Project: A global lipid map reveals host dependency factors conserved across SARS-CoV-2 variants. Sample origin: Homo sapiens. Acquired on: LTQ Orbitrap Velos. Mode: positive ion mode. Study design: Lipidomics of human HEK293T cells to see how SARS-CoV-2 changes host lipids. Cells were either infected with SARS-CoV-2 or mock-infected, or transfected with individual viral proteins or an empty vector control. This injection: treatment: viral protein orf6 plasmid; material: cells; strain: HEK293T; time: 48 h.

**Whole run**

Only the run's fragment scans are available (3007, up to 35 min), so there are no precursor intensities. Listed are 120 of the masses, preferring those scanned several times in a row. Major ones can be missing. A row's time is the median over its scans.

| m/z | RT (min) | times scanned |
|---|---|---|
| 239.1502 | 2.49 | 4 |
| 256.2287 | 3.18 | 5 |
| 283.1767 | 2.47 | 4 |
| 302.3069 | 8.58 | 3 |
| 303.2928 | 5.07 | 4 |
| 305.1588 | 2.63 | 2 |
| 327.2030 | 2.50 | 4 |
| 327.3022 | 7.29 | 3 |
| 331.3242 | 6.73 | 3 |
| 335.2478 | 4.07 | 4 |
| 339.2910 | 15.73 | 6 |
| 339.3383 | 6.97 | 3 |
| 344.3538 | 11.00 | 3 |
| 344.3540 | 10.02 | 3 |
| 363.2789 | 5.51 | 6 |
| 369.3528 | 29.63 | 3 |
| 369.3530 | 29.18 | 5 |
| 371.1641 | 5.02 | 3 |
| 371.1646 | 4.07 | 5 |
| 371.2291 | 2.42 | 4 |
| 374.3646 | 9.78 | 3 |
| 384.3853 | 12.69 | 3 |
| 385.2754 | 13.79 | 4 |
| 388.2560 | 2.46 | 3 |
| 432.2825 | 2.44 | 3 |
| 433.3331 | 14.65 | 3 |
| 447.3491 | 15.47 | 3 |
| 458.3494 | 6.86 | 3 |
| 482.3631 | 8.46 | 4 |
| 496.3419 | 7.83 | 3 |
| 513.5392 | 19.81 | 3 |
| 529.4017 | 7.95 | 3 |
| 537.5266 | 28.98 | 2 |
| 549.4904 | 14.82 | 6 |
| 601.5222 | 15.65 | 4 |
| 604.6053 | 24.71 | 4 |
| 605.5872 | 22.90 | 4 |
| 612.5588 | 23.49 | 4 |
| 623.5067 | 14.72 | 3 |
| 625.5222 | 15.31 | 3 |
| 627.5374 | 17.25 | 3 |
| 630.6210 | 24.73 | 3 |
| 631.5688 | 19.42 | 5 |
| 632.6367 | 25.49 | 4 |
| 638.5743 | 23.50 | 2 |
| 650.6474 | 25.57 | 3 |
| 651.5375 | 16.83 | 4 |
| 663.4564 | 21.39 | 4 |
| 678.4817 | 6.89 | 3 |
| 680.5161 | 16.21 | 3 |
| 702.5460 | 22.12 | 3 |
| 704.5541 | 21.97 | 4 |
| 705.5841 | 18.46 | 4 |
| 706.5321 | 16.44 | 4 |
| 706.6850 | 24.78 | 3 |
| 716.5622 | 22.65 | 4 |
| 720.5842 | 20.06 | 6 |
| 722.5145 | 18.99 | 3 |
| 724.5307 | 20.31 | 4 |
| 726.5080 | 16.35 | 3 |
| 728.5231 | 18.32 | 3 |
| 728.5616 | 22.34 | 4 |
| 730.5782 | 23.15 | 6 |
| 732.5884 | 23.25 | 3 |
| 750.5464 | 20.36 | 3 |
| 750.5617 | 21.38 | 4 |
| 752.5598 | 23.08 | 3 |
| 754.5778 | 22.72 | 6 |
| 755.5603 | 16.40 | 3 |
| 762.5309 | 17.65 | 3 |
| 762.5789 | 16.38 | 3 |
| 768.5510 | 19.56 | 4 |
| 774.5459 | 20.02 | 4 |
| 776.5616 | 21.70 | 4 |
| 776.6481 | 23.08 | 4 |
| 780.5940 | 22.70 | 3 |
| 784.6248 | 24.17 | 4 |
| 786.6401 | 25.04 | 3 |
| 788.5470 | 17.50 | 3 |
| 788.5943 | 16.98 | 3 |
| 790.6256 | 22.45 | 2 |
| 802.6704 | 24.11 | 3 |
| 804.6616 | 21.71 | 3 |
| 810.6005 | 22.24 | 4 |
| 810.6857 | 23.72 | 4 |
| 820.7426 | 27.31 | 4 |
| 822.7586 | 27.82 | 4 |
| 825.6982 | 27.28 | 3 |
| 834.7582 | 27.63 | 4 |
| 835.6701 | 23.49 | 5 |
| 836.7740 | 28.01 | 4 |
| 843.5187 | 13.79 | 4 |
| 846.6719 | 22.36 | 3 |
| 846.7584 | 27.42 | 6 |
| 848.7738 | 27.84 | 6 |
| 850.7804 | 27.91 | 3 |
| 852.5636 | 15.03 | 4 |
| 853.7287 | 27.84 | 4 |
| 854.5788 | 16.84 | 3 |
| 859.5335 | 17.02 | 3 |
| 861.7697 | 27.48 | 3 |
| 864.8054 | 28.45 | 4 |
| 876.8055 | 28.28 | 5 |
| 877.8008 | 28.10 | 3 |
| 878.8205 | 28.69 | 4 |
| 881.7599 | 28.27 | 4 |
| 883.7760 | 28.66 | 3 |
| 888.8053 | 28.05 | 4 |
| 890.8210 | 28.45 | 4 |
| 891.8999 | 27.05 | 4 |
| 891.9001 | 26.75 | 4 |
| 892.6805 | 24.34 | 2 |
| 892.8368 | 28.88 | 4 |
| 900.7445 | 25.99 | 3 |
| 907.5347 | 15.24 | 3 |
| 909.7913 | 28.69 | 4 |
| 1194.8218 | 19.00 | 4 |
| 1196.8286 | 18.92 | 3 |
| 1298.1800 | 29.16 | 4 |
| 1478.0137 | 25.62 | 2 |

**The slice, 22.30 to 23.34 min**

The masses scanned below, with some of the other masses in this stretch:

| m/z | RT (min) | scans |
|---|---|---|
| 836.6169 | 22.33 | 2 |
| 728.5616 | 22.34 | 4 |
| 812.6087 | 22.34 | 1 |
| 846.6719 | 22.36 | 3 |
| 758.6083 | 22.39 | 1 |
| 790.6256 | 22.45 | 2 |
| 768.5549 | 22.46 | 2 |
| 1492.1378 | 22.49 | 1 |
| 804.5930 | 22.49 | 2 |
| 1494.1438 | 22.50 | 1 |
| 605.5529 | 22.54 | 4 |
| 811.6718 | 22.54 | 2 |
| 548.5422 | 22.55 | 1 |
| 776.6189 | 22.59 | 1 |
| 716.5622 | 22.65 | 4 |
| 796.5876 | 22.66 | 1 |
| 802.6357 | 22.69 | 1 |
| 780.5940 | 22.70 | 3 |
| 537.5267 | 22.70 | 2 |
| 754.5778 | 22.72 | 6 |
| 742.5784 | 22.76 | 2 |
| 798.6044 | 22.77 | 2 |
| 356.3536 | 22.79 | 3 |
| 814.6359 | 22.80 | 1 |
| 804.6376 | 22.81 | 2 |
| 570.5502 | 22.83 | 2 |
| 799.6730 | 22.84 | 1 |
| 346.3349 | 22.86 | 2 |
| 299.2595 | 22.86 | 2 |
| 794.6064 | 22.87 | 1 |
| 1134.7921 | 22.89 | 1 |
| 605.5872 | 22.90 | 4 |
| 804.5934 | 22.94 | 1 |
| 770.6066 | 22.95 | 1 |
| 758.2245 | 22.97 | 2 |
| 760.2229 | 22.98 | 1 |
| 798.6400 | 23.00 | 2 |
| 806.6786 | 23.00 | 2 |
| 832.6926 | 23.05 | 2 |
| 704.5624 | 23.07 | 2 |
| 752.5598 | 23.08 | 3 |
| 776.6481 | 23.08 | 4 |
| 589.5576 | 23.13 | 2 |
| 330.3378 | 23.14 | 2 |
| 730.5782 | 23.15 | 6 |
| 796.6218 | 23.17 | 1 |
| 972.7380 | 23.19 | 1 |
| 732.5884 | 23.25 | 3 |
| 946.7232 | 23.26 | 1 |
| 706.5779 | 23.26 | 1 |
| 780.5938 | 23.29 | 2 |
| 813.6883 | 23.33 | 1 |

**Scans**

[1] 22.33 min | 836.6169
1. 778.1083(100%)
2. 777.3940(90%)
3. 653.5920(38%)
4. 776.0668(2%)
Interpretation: Tentative composition C46H88NNaO8P+. A better scan would help confirm this. Much of the strong signal is not assigned to this ion.

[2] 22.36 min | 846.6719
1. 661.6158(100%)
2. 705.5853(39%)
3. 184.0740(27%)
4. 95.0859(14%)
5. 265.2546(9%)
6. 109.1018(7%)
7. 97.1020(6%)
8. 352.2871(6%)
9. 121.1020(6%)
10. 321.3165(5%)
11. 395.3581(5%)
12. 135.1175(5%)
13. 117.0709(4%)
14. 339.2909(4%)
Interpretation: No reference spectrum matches. No formula scored well. Low-mass fragments fit 121.1020 C9H13+, 109.1018 C8H13+, 97.1020 C7H13+, 95.0859 C7H11+.

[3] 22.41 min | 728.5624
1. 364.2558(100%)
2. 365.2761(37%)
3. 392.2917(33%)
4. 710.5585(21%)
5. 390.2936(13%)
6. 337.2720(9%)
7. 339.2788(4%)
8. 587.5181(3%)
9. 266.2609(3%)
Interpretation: Tentative composition C41H79NO7P+.

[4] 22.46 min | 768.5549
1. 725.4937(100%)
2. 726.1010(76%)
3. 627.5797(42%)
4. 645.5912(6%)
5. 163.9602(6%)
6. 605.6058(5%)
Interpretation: Tentative composition C41H80NNaO8P+. A better scan would help confirm this.

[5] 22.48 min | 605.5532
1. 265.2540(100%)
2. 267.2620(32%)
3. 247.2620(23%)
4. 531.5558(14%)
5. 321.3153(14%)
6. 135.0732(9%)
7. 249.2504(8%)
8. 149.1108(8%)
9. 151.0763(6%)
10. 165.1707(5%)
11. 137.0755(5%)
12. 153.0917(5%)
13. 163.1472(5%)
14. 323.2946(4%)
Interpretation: Tentative composition C39H73O4+. Class: Fatty Acyls.
Peak formulas, by exact mass:
  151.0763 C9H11O2+
  153.0917 C9H13O2+
  265.2540 C18H33O+

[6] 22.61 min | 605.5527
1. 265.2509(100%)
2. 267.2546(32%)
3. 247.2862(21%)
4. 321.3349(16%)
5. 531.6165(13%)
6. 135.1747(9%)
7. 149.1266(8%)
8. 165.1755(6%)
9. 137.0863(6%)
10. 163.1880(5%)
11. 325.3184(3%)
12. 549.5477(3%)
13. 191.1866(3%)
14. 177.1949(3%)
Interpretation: Tentative composition C39H73O4+.

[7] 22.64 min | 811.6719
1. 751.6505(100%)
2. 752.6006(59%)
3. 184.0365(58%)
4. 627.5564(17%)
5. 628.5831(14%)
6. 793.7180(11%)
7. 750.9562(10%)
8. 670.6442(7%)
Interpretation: Tentative composition C47H92N2O6P+. A better scan would help confirm this.
Peak formulas, by exact mass:
  751.6505 C45H88N2O4P+ (loss of C2H4O2)
  752.6006 C44H83NO6P+ (loss of C3H9N)

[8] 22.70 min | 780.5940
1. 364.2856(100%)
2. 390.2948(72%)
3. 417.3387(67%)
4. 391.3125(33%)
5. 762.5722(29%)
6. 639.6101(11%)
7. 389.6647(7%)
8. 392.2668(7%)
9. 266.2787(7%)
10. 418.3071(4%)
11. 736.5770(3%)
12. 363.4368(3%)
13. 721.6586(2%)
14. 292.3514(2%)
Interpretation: Tentative composition C45H83NO7P+. Class: Glycerophospholipids.
Peak formulas, by exact mass:
  364.2856 C22H38NO3+
  417.3387 C27H45O3+
  639.6101 C44H79O2+ (loss of CH4NO5P)

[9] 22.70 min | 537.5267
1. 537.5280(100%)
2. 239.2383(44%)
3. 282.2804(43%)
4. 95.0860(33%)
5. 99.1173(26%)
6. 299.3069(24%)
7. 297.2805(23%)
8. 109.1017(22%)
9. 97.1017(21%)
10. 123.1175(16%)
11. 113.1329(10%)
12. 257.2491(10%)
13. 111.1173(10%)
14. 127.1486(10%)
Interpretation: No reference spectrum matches. No formula scored well. Low-mass fragments fit 127.1486 C9H19+, 123.1175 C9H15+, 113.1329 C8H17+, 111.1173 C8H15+, 109.1017 C8H13+, 99.1173 C7H15+, 97.1017 C7H13+, 95.0860 C7H11+.

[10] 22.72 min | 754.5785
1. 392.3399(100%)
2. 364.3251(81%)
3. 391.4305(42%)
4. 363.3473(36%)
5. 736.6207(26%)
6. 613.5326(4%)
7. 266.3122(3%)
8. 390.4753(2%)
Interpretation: The ion is C43H81NO7P+. A better scan would help confirm this.

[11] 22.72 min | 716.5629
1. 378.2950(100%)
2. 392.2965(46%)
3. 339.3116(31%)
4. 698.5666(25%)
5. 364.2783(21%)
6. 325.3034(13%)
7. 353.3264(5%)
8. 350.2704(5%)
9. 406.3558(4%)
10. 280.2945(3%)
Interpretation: The ion is C40H79NO7P+. Class: Glycerophospholipids. A better scan would help confirm this.
Peak formulas, by exact mass:
  350.2704 C21H36NO3+
  392.2965 C27H38NO+

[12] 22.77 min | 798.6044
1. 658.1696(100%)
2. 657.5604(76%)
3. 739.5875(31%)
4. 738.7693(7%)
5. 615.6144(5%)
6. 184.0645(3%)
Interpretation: The ion is C45H85NO8P+. A better scan would help confirm this.

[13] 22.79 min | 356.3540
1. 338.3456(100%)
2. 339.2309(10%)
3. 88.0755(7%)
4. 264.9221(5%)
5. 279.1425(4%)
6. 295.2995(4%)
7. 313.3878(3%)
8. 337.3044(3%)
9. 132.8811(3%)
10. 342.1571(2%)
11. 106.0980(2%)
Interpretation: Tentative composition C22H46NO2+.

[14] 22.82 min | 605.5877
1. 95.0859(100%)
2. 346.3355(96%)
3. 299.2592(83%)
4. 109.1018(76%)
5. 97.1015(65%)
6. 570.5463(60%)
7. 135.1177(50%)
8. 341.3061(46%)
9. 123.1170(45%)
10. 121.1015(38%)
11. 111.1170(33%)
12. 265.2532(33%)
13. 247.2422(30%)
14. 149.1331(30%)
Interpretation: Likely inorganic or metal-containing ion. A better scan would help confirm this.

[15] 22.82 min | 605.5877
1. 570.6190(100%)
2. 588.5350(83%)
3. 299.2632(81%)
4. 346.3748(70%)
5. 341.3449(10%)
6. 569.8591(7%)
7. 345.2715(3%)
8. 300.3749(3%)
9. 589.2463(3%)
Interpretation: Likely inorganic or metal-containing ion. A better scan would help confirm this.

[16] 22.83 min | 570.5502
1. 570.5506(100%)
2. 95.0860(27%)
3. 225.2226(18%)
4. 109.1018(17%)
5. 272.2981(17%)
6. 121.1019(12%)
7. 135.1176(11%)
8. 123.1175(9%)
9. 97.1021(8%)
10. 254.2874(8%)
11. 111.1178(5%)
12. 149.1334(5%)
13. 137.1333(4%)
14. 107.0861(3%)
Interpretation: Tentative composition C35H72NO4+. A better scan would help confirm this.
Peak formulas, by exact mass:
  95.0860 C7H11+
  97.1021 C7H13+
  107.0861 C8H11+
  109.1018 C8H13+
  111.1178 C8H15+
  121.1019 C9H13+
  123.1175 C9H15+
  135.1176 C10H15+
  137.1333 C10H17+
  149.1334 C11H17+
  225.2226 C15H29O+
  570.5506 C35H72NO4+ (precursor)

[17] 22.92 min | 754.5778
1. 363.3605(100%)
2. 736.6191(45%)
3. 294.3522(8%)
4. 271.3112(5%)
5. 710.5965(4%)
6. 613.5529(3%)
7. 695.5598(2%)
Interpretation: The ion is C43H81NO7P+. A better scan would help confirm this.

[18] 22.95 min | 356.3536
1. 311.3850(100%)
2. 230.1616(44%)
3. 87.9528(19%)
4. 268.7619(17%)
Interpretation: The ion is C22H46NO2+. Much of the strong signal is not assigned to this ion.

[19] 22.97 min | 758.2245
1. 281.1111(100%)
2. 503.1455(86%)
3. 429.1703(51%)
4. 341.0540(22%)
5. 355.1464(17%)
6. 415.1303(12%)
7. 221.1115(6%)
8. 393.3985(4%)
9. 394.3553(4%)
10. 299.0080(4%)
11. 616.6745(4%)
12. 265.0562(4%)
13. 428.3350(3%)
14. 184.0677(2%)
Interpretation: Likely siloxane background ion. A better scan would help confirm this.

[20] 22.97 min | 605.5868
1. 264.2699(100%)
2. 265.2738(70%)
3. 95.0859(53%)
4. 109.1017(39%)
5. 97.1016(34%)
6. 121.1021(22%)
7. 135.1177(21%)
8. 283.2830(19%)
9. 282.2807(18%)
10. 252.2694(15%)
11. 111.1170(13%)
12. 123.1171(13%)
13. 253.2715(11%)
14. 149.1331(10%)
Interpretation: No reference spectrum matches. No formula scored well. Low-mass fragments fit 149.1331 C11H17+, 135.1177 C10H15+, 123.1171 C9H15+, 121.1021 C9H13+, 111.1170 C8H15+, 109.1017 C8H13+, 97.1016 C7H13+, 95.0859 C7H11+.

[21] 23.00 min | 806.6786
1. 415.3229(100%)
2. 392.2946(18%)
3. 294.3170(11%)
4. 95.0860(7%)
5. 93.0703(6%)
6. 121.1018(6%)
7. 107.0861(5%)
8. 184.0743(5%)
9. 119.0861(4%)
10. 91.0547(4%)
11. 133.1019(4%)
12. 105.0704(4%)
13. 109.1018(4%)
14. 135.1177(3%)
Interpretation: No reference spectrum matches. No formula scored well. Low-mass fragments fit 121.1018 C9H13+, 95.0860 C7H11+, 93.0703 C7H9+.

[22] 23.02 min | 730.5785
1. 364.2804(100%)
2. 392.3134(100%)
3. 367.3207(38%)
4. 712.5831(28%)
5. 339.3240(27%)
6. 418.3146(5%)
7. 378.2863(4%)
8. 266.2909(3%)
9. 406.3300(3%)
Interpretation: Tentative composition C41H81NO7P+. A better scan would help confirm this.

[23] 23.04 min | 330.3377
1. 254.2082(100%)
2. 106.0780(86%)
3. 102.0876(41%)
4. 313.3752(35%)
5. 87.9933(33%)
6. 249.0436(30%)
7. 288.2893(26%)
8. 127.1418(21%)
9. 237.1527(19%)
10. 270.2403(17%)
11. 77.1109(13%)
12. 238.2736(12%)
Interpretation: Tentative composition C20H44NO2+. A better scan would help confirm this. Much of the strong signal is not assigned to this ion.

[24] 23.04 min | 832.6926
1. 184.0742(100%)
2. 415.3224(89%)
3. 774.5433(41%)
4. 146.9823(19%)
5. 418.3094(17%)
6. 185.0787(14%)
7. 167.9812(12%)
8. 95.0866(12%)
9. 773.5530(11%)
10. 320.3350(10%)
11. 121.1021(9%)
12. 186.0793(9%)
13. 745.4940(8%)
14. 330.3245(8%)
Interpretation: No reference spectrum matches. No formula scored well. Low-mass fragments fit 121.1021 C9H13+.

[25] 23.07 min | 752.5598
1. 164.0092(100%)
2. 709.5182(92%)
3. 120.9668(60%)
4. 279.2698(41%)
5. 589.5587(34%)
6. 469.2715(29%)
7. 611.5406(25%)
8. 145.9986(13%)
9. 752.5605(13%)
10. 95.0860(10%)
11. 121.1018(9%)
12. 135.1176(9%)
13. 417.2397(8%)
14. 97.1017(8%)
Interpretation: Tentative composition C41H80NNaO7P+. Class: Glycerophospholipids. A better scan would help confirm this.
Peak formulas, by exact mass:
  95.0860 C7H11+
  97.1017 C7H13+
  121.1018 C9H13+
  135.1176 C10H15+
  145.9986 C2H6NNaO3P+
  164.0092 C2H8NNaO4P+
  279.2698 C19H35O+
  417.2397 C19H39NaO6P+
  469.2715 C23H43NaO6P+
  589.5587 C39H73O3+ (loss of C2H7NNaO4P)
  611.5406 C39H72NaO3+ (loss of C2H8NO4P)
  709.5182 C39H75NaO7P+ (loss of C2H5N)
  752.5605 C41H80NNaO7P+ (precursor)

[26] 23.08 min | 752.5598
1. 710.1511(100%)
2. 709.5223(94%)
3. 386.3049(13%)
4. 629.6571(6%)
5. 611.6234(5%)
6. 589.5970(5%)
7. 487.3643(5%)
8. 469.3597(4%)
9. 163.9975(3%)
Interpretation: Tentative composition C41H80NNaO7P+. A better scan would help confirm this. Much of the strong signal is not assigned to this ion.

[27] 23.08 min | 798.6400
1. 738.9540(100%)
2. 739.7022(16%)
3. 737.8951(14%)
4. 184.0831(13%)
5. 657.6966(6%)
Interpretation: Tentative composition C46H89NO7P+. A better scan would help confirm this. Much of the strong signal is not assigned to this ion.

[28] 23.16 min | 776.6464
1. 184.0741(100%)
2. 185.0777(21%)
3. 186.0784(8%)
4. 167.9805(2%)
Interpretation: Probably PC O-36:1, C44H88NO7P, as [M+H]+. What was isolated is the M+2 isotope of that ion.

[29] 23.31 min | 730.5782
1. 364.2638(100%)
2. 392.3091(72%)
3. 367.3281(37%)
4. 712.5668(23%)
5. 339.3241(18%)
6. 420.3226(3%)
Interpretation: Tentative composition C41H81NO7P+.
Peak formulas, by exact mass:
  364.2638 C18H39NO4P+
  712.5668 C41H79NO6P+ (loss of H2O)

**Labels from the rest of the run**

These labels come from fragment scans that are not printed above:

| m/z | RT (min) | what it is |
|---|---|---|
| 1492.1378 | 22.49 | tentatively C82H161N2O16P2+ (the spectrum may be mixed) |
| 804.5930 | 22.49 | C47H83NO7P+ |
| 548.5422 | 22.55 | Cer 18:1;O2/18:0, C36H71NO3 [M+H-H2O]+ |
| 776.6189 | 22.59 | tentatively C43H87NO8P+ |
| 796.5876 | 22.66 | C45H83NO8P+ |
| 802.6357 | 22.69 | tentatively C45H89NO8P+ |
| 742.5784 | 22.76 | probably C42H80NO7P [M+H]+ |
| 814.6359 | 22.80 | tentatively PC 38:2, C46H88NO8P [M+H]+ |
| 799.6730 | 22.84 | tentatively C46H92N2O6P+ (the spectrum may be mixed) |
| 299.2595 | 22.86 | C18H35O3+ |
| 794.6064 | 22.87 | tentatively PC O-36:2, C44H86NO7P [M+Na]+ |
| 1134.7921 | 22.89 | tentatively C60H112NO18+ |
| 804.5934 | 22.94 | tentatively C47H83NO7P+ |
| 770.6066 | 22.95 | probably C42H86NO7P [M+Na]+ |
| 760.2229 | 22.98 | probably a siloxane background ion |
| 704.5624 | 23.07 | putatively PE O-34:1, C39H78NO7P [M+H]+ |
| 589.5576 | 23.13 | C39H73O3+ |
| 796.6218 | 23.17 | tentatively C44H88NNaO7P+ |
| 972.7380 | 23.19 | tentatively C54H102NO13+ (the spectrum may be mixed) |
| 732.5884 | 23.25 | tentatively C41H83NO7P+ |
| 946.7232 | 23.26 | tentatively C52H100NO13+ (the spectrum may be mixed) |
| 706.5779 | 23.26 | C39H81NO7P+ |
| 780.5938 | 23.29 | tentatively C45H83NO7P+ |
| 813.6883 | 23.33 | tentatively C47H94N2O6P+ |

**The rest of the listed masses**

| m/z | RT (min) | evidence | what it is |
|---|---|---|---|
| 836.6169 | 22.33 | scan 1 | tentatively C46H88NNaO8P+ (the spectrum may be mixed) |
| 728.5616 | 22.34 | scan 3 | tentatively C41H79NO7P+ |
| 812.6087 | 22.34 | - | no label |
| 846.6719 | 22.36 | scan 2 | no label |
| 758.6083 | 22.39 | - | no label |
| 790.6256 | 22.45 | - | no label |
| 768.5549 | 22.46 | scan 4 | tentatively C41H80NNaO8P+ |
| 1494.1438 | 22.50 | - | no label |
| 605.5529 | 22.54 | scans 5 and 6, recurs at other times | tentatively C39H73O4+ (perhaps background, or a peak's tail) |
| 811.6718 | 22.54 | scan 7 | tentatively C47H92N2O6P+ |
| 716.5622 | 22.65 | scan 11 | probably C40H79NO7P+ |
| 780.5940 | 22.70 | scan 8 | tentatively C45H83NO7P+ |
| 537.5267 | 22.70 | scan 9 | no label |
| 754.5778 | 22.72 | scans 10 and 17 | probably C43H81NO7P+ |
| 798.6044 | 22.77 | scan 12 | probably C45H85NO8P+ |
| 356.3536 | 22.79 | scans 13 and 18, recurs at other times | tentatively C22H46NO2+ (perhaps background, or a peak's tail) |
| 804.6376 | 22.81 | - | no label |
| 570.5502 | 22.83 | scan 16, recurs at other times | tentatively C35H72NO4+ (perhaps background, or a peak's tail) |
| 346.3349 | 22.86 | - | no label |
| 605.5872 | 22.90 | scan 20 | no label |
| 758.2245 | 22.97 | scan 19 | probably a siloxane background ion |
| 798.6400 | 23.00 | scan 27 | tentatively C46H89NO7P+ (the spectrum may be mixed) |
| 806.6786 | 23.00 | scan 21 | no label |
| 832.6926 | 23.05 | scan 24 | no label |
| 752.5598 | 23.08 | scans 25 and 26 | tentatively C41H80NNaO7P+ |
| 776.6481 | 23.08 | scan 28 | perhaps an isotope peak of C44H89NO7P+ |
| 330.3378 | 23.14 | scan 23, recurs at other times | tentatively C20H44NO2+ (the spectrum may be mixed) (perhaps background, or a peak's tail) |
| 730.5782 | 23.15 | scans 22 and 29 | tentatively C41H81NO7P+ |